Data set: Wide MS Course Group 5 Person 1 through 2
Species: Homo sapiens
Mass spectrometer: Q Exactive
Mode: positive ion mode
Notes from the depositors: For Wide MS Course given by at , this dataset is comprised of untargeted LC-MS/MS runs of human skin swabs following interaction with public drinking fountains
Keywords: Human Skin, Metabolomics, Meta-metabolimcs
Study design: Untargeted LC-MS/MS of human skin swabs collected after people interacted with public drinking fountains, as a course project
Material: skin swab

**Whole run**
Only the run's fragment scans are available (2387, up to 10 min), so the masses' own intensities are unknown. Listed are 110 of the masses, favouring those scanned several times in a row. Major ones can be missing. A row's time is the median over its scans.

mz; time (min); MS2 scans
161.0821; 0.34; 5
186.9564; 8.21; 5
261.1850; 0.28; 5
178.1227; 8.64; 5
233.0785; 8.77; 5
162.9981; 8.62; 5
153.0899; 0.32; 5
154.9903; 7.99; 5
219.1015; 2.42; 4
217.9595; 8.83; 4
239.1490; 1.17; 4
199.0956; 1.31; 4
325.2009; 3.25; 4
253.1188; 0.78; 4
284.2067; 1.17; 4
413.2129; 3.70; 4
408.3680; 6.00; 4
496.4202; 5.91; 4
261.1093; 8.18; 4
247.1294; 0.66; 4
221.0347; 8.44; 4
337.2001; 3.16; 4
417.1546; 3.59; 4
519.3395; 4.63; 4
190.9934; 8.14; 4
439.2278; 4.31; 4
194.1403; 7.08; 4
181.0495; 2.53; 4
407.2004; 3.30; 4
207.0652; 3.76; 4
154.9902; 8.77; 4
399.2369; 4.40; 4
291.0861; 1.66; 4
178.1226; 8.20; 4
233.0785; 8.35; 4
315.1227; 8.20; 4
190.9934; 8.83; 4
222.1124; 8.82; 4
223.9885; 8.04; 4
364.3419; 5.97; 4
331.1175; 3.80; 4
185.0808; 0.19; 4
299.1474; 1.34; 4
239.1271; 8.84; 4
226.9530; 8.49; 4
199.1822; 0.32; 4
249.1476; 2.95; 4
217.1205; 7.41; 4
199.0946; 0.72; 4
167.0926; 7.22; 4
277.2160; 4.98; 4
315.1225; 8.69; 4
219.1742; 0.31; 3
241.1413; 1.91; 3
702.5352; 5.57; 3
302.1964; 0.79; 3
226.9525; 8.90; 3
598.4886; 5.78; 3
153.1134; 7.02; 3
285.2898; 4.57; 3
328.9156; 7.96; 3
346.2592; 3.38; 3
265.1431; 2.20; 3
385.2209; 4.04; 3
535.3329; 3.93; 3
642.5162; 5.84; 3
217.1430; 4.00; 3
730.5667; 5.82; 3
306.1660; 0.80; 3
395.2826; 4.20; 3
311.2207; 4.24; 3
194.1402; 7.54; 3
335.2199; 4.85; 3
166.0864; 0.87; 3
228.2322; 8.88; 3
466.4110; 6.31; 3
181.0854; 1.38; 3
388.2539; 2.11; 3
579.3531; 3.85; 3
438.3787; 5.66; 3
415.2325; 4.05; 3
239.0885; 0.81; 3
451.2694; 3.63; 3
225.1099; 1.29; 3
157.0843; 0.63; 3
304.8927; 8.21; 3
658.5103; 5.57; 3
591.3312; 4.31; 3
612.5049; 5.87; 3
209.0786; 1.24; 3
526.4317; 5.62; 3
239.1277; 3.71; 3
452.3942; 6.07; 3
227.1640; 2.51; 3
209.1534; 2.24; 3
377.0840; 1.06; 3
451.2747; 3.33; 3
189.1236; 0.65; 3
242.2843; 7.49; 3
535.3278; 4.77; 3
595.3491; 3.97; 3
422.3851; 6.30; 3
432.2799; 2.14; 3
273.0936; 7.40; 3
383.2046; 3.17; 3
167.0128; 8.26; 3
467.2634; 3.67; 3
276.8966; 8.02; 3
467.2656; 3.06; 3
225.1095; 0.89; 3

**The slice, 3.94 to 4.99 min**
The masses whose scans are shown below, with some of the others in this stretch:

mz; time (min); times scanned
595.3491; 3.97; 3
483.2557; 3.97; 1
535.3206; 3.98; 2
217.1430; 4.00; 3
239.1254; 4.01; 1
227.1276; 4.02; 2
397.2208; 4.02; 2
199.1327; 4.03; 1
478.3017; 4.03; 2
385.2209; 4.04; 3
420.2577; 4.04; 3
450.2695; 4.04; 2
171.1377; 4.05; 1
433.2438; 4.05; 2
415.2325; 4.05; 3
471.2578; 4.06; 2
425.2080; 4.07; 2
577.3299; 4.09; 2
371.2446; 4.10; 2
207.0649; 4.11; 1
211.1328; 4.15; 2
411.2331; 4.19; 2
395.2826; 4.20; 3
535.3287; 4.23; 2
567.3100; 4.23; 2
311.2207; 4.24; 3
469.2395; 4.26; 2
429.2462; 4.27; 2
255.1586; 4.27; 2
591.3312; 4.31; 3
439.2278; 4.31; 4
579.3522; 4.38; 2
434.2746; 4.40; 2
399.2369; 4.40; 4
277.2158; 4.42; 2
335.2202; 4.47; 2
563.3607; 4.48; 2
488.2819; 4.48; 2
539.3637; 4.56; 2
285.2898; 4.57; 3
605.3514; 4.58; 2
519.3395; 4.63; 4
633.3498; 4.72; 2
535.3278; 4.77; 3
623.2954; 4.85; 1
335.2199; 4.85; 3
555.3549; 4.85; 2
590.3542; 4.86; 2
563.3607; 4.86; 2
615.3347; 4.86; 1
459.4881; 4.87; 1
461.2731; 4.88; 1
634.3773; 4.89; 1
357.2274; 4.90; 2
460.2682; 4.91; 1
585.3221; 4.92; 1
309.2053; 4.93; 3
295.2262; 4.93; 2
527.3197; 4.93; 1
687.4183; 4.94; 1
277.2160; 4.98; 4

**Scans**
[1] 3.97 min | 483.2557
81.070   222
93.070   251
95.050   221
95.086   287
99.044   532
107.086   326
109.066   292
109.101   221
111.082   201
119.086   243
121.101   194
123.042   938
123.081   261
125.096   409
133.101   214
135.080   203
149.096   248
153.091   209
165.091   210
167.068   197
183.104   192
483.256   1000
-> Best ion formula, uncertain: C23H40NaO9+. This ion alone may not settle the call. Estimated probability 0.67.
Peak assignments: 81.070 = C6H9+; 93.070 = C7H9+; 95.050 = C6H7O+; 95.086 = C7H11+; 99.044 = C5H7O2+; 107.086 = C8H11+; 109.101 = C8H13+; 119.086 = C9H11+; 121.101 = C9H13+; 123.042 = C5H8NaO2+; 125.096 = C8H13O+; 133.101 = C10H13+; 135.080 = C9H11O+; 149.096 = C10H13O+; 153.091 = C9H13O2+; 165.091 = C10H13O2+; 167.068 = C7H12NaO3+; 483.256 = C23H40NaO9+ (precursor)

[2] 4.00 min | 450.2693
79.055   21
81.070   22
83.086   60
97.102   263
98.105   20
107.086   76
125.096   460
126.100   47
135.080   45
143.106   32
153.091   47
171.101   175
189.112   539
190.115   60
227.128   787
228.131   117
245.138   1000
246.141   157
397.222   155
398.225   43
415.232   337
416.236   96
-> Best ion formula, uncertain: C21H40NO9+.
Peak assignments: 83.086 = C6H11+; 97.102 = C7H13+; 107.086 = C8H11+; 125.096 = C8H13O+; 135.080 = C9H11O+; 153.091 = C9H13O2+; 171.101 = C9H15O3+; 189.112 = C9H17O4+; 227.128 = C12H19O4+; 245.138 = C12H21O5+; 397.222 = C21H33O7+ loss of 2 H2O + NH3; 415.232 = C21H35O8+ loss of H2O + NH3

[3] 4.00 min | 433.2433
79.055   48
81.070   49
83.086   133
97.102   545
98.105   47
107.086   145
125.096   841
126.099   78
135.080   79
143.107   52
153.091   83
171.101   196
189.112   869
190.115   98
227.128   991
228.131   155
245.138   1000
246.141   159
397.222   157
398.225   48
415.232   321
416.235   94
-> Best ion formula, uncertain: C21H37O9+.
Peak assignments: 79.055 = C6H7+; 81.070 = C6H9+; 83.086 = C6H11+; 97.102 = C7H13+; 107.086 = C8H11+; 125.096 = C8H13O+; 135.080 = C9H11O+; 143.107 = C8H15O2+; 153.091 = C9H13O2+; 171.101 = C9H15O3+; 189.112 = C9H17O4+; 227.128 = C12H19O4+; 245.138 = C12H21O5+; 397.222 = C21H33O7+ loss of 2 H2O; 415.232 = C21H35O8+ loss of H2O

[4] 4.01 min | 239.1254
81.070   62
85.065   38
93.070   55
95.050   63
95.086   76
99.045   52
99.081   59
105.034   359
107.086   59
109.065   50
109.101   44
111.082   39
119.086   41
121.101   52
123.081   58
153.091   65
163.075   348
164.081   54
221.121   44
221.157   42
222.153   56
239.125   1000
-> C11H20NaO4+; most likely C11H20O4 as [M+Na]+. No structure assigned. This ion alone may not settle the call. Estimated probability 0.93.
Peak assignments: 81.070 = C6H9+; 85.065 = C5H9O+; 93.070 = C7H9+; 95.050 = C6H7O+; 95.086 = C7H11+; 99.045 = C5H7O2+; 99.081 = C6H11O+; 105.034 = C7H5O+; 107.086 = C8H11+; 109.065 = C7H9O+; 109.101 = C8H13+; 119.086 = C9H11+; 121.101 = C9H13+; 153.091 = C9H13O2+; 239.125 = C11H20NaO4+ (precursor)

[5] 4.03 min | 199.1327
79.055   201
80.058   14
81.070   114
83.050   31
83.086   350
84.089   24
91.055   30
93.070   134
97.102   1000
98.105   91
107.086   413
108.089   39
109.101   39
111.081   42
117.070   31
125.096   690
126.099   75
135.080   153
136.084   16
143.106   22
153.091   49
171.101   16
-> Composition C11H19O3+; not identified further. Estimated probability 1.00.
Peak assignments: 79.055 = C6H7+; 81.070 = C6H9+; 83.086 = C6H11+; 93.070 = C7H9+; 97.102 = C7H13+; 107.086 = C8H11+ loss of C3H8O3; 111.081 = C7H11O+ loss of C4H8O2; 125.096 = C8H13O+ loss of C3H6O2; 135.080 = C9H11O+; 153.091 = C9H13O2+ loss of C2H6O

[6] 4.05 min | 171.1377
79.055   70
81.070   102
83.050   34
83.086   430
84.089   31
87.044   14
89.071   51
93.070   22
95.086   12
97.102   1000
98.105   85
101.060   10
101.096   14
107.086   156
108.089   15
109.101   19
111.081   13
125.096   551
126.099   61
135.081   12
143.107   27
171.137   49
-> Composition C10H19O2+; not identified further. Estimated probability 1.00. Likely class: Fatty Acyls. Possibly formed in the source.
Peak assignments: 79.055 = C6H7+; 81.070 = C6H9+ loss of C4H10O2; 83.086 = C6H11+ loss of C4H8O2; 97.102 = C7H13+ loss of C3H6O2; 107.086 = C8H11+; 125.096 = C8H13O+ loss of C2H6O; 171.137 = C10H19O2+ (precursor)

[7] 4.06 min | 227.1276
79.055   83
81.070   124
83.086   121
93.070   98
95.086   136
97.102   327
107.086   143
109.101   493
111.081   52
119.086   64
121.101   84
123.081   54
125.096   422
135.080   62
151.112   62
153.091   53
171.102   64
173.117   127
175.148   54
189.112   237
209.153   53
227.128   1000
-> Composition C12H19O4+; not identified further. Possibly formed in the source. Estimated probability 0.99.
Peak assignments: 79.055 = C6H7+; 81.070 = C6H9+; 83.086 = C6H11+; 93.070 = C7H9+; 95.086 = C7H11+; 97.102 = C7H13+; 107.086 = C8H11+; 109.101 = C8H13+; 111.081 = C7H11O+; 119.086 = C9H11+; 121.101 = C9H13+; 125.096 = C8H13O+; 135.080 = C9H11O+ loss of C3H8O3; 151.112 = C10H15O+ loss of C2H4O3; 153.091 = C9H13O2+ loss of C3H6O2; 171.102 = C9H15O3+ loss of C3H4O; 173.117 = C9H17O3+ loss of C3H2O; 189.112 = C9H17O4+ loss of C3H2; 227.128 = C12H19O4+ (precursor)

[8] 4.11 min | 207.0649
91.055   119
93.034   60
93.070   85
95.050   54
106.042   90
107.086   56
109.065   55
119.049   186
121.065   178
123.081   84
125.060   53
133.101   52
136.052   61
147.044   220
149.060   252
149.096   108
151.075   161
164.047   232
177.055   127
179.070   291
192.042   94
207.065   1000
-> Composition C11H11O4+; not identified further. Estimated probability 1.00.
Peak assignments: 91.055 = C7H7+; 93.034 = C6H5O+; 93.070 = C7H9+; 95.050 = C6H7O+; 106.042 = C7H6O+•; 107.086 = C8H11+ loss of C3O4; 109.065 = C7H9O+ loss of C4H2O3; 119.049 = C8H7O+ loss of C3H4O3; 121.065 = C8H9O+ loss of C3H2O3; 125.060 = C7H9O2+ loss of C4H2O2; 136.052 = C8H8O2+•; 147.044 = C9H7O2+ loss of C2H4O2; 149.060 = C9H9O2+ loss of C2H2O2; 151.075 = C9H11O2+ loss of C2O2; 164.047 = C9H8O3+•; 177.055 = C10H9O3+ loss of CH2O; 179.070 = C10H11O3+ loss of CO; 192.042 = C10H8O4+•; 207.065 = C11H11O4+ (precursor)

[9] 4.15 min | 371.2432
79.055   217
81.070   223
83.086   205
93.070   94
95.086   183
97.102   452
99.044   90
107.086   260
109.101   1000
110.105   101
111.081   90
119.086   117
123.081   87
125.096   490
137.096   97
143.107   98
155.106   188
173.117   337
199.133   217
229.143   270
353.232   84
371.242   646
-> Formula only (level 4): ion C20H35O6+; adduct uncertain.
Peak assignments: 79.055 = C6H7+; 81.070 = C6H9+; 83.086 = C6H11+; 93.070 = C7H9+; 95.086 = C7H11+; 97.102 = C7H13+; 99.044 = C5H7O2+; 107.086 = C8H11+; 109.101 = C8H13+; 111.081 = C7H11O+; 119.086 = C9H11+; 125.096 = C8H13O+; 137.096 = C9H13O+; 143.107 = C8H15O2+; 155.106 = C9H15O2+; 173.117 = C9H17O3+; 199.133 = C11H19O3+; 229.143 = C12H21O4+; 353.232 = C20H33O5+ loss of H2O; 371.242 = C20H35O6+ (precursor)

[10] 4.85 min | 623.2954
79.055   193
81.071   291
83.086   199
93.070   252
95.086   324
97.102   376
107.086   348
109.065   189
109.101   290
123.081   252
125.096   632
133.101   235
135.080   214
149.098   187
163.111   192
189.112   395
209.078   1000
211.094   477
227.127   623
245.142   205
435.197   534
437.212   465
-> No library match. No confident formula. By mass alone: 135.080 C9H11O+, 133.101 C10H13+, 125.096 C8H13O+, 109.101 C8H13+, 109.065 C7H9O+, 107.086 C8H11+, 97.102 C7H13+, 95.086 C7H11+, 93.070 C7H9+, 83.086 C6H11+, 79.055 C6H7+.

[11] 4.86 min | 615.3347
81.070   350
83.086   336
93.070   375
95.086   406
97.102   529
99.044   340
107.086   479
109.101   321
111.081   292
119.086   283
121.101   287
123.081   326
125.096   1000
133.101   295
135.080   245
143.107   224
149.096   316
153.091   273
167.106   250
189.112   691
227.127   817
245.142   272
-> Best ion formula, uncertain: C29H52NaO12+. This ion alone may not settle the call. Estimated probability 0.80.
Peak assignments: 81.070 = C6H9+; 83.086 = C6H11+; 93.070 = C7H9+; 95.086 = C7H11+; 97.102 = C7H13+; 99.044 = C5H7O2+; 107.086 = C8H11+; 109.101 = C8H13+; 111.081 = C7H11O+; 119.086 = C9H11+; 121.101 = C9H13+; 125.096 = C8H13O+; 133.101 = C10H13+; 135.080 = C9H11O+; 143.107 = C8H15O2+; 149.096 = C10H13O+; 153.091 = C9H13O2+; 167.106 = C10H15O2+; 189.112 = C9H17O4+; 227.127 = C12H19O4+

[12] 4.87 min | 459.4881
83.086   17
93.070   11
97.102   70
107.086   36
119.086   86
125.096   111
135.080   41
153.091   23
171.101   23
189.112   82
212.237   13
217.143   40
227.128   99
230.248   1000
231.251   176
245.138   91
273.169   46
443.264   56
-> Best ion formula, uncertain: C28H63N2O2+. This scan alone may not settle the call. Estimated probability 0.69.
Peak assignments: 97.102 = C7H13+; 125.096 = C8H13O+; 230.248 = C14H32NO+

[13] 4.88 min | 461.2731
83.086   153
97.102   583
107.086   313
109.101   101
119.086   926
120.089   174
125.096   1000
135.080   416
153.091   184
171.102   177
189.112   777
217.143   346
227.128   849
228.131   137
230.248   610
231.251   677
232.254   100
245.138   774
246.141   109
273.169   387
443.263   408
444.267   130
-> Best ion formula, uncertain: C23H41O9+. This ion alone may not settle the call. Estimated probability 0.52.
Peak assignments: 83.086 = C6H11+; 97.102 = C7H13+; 107.086 = C8H11+; 109.101 = C8H13+; 119.086 = C9H11+; 125.096 = C8H13O+; 135.080 = C9H11O+; 153.091 = C9H13O2+; 171.102 = C9H15O3+; 189.112 = C9H17O4+; 217.143 = C11H21O4+; 227.128 = C12H19O4+; 245.138 = C12H21O5+; 273.169 = C14H25O5+; 443.263 = C23H39O8+ loss of H2O

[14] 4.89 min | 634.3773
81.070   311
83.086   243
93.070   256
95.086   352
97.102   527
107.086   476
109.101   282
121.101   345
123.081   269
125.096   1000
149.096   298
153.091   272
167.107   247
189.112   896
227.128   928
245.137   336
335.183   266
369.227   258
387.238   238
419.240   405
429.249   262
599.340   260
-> Best ion formula, uncertain: C31H56NO12+. Estimated probability 0.61.
Peak assignments: 81.070 = C6H9+; 83.086 = C6H11+; 93.070 = C7H9+; 95.086 = C7H11+; 97.102 = C7H13+; 107.086 = C8H11+; 109.101 = C8H13+; 121.101 = C9H13+; 125.096 = C8H13O+; 149.096 = C10H13O+; 153.091 = C9H13O2+; 167.107 = C10H15O2+; 189.112 = C9H17O4+; 227.128 = C12H19O4+; 245.137 = C12H21O5+; 369.227 = C20H33O6+; 387.238 = C20H35O7+; 429.249 = C22H37O8+

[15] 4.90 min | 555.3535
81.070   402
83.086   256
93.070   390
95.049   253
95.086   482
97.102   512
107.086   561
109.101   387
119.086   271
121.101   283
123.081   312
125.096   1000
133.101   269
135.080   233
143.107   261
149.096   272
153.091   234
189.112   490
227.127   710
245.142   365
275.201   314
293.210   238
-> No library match. Candidate ion formulas, none certain: C30H51O9+ 0.76; C31H47N4O5+ 0.10. Assuming C30H51O9+: peaks explained: 293.210 C18H29O3+, 275.201 C18H27O2+, 227.127 C12H19O4+, 189.112 C9H17O4+, 153.091 C9H13O2+, 149.096 C10H13O+, 143.107 C8H15O2+, 135.080 C9H11O+, 133.101 C10H13+, 125.096 C8H13O+, 121.101 C9H13+, 119.086 C9H11+, 109.101 C8H13+, 107.086 C8H11+, 97.102 C7H13+, 95.086 C7H11+, 95.049 C6H7O+, 93.070 C7H9+, 83.086 C6H11+, 81.070 C6H9+.

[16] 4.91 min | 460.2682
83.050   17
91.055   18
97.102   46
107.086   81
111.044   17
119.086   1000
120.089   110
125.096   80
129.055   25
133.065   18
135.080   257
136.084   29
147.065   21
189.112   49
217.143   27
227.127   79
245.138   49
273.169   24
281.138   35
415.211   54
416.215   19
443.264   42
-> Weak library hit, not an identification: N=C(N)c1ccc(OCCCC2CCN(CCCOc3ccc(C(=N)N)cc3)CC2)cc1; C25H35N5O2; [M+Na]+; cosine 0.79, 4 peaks. Candidate ion formulas, none certain: C26H38NO6+ 0.54. Assuming C26H38NO6+: assigned product ions: 415.211 C24H31O6+, 245.138 C12H21O5+, 227.127 C12H19O4+, 189.112 C9H17O4+, 135.080 C9H11O+, 125.096 C8H13O+, 119.086 C9H11+, 107.086 C8H11+, 97.102 C7H13+.

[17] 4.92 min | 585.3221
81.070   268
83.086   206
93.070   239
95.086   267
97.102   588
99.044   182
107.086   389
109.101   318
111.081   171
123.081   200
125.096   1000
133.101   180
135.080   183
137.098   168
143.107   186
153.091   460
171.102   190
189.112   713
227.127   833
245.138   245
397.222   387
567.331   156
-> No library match. Candidate ion formulas, none certain: C37H45O6+ 0.24; C28H50NaO11+ 0.12. By mass alone: 171.102 C9H15O3+, 143.107 C8H15O2+, 135.080 C9H11O+, 133.101 C10H13+, 125.096 C8H13O+, 111.081 C7H11O+, 109.101 C8H13+, 107.086 C8H11+, 99.044 C5H7O2+, 97.102 C7H13+, 95.086 C7H11+, 93.070 C7H9+, 83.086 C6H11+, 81.070 C6H9+.

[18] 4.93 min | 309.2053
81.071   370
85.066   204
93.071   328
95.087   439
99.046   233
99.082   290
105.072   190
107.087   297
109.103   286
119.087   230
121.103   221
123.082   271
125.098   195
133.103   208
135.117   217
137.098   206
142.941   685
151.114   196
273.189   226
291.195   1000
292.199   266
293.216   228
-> Composition C18H29O4+; not identified further. This scan alone may not settle the call. Some main peaks are unassigned, so the spectrum may be mixed.

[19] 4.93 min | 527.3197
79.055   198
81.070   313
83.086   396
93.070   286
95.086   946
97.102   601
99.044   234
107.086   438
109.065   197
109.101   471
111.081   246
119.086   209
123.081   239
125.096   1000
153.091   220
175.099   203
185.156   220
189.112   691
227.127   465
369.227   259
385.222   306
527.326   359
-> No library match. Candidate ion formulas, none certain: C28H47O9+ 0.39. By mass alone: 125.096 C8H13O+, 119.086 C9H11+, 111.081 C7H11O+, 109.101 C8H13+, 109.065 C7H9O+, 107.086 C8H11+, 99.044 C5H7O2+, 97.102 C7H13+, 95.086 C7H11+, 93.070 C7H9+, 83.086 C6H11+, 81.070 C6H9+, 79.055 C6H7+.

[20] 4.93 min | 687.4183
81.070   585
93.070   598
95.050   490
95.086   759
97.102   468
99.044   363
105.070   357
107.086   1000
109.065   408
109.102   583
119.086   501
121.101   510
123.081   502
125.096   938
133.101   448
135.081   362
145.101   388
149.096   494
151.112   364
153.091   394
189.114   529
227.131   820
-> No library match. No confident formula. By mass alone: 151.112 C10H15O+, 149.096 C10H13O+, 145.101 C11H13+, 135.081 C9H11O+, 133.101 C10H13+, 125.096 C8H13O+, 121.101 C9H13+, 119.086 C9H11+, 109.102 C8H13+, 109.065 C7H9O+, 107.086 C8H11+, 105.070 C8H9+, 99.044 C5H7O2+, 97.102 C7H13+, 95.086 C7H11+, 95.050 C6H7O+, 93.070 C7H9+, 81.070 C6H9+.

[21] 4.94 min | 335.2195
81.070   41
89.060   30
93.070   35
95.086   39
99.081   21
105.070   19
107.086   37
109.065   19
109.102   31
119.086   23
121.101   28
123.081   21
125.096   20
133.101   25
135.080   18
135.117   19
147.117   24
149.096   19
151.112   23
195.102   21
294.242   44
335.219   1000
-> Composition C18H32NaO4+; not identified further. Estimated probability 0.93.
Peak assignments: 81.070 = C6H9+; 93.070 = C7H9+; 95.086 = C7H11+; 99.081 = C6H11O+; 105.070 = C8H9+; 107.086 = C8H11+; 109.065 = C7H9O+; 109.102 = C8H13+; 119.086 = C9H11+; 121.101 = C9H13+; 125.096 = C8H13O+; 133.101 = C10H13+; 135.080 = C9H11O+; 135.117 = C10H15+; 147.117 = C11H15+; 149.096 = C10H13O+; 151.112 = C10H15O+; 195.102 = C11H15O3+; 335.219 = C18H32NaO4+ (precursor)

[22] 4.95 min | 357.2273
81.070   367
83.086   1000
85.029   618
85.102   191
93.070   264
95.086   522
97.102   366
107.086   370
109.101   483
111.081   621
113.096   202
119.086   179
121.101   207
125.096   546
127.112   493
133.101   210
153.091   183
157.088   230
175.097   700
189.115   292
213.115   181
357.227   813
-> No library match. Candidate ion formulas, none certain: C19H33O6+ 0.80. Top candidate: [M+H]+ of C19H32O6. Assuming C19H33O6+: fragment formulas: 175.097 C8H15O4+, 153.091 C9H13O2+, 133.101 C10H13+, 127.112 C8H15O+, 125.096 C8H13O+, 121.101 C9H13+, 119.086 C9H11+, 113.096 C7H13O+, 111.081 C7H11O+, 109.101 C8H13+, 107.086 C8H11+, 97.102 C7H13+, 95.086 C7H11+, 93.070 C7H9+, 85.102 C6H13+, 85.029 C4H5O2+, 83.086 C6H11+, 81.070 C6H9+.

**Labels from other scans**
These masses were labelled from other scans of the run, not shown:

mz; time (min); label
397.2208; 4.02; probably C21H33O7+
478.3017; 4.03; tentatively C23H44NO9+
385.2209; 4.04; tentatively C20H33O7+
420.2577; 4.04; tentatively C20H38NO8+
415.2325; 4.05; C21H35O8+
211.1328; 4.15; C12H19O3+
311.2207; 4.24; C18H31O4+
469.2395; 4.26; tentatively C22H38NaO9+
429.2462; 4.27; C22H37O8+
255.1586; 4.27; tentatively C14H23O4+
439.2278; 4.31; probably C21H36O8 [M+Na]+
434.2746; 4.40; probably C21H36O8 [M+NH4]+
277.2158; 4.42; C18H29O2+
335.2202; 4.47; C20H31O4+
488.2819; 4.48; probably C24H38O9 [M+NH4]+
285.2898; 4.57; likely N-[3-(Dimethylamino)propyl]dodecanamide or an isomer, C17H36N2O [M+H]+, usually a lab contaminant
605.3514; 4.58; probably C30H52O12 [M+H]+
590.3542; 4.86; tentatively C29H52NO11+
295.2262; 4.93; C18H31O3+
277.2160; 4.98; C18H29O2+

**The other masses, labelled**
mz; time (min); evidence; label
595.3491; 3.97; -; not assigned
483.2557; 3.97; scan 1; tentatively C23H40NaO9+
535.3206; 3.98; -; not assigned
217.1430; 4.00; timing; probably [M+H]+ of the molecule that gives 239.1254 (C11H20O4)
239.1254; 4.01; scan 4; probably C11H20O4 [M+Na]+
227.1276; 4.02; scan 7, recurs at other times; C12H19O4+ (perhaps background, or a peak's tail)
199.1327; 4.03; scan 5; C11H19O3+
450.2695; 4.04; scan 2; tentatively C21H40NO9+
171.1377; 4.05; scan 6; C10H19O2+
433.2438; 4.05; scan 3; tentatively C21H37O9+
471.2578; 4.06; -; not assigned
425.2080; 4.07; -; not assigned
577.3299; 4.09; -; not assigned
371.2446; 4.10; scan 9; C20H35O6+
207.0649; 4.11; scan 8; C11H11O4+
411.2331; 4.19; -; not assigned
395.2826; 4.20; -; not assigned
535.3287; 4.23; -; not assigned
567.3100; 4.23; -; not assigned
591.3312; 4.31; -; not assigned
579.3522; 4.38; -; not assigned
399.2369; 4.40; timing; probably [M+H-H2O]+ of the molecule that gives 434.2746 (C21H36O8)
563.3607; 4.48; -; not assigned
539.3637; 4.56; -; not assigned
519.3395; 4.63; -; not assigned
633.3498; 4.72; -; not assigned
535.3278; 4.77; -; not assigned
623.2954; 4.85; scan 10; not assigned
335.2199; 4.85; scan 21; C18H32NaO4+
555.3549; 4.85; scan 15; not assigned
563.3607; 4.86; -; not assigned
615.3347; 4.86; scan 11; tentatively C29H52NaO12+
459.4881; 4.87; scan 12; tentatively C28H63N2O2+
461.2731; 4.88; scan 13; tentatively C23H41O9+
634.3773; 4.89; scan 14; tentatively C31H56NO12+
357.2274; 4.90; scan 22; not assigned
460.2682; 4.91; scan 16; not assigned
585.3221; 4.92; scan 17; not assigned
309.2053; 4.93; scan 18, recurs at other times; probably C18H29O4+ (the spectrum may be mixed) (perhaps background, or a peak's tail)
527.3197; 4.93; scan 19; not assigned
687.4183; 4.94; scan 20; not assigned

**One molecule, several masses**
- At 4.01 min, 2 masses probably come from one molecule, C11H20O4: 239.1254 [M+Na]+ and 217.1430 [M+H]+.
- At 4.40 min, 2 masses probably come from one molecule, C21H36O8: 434.2746 [M+NH4]+ and 399.2369 [M+H-H2O]+.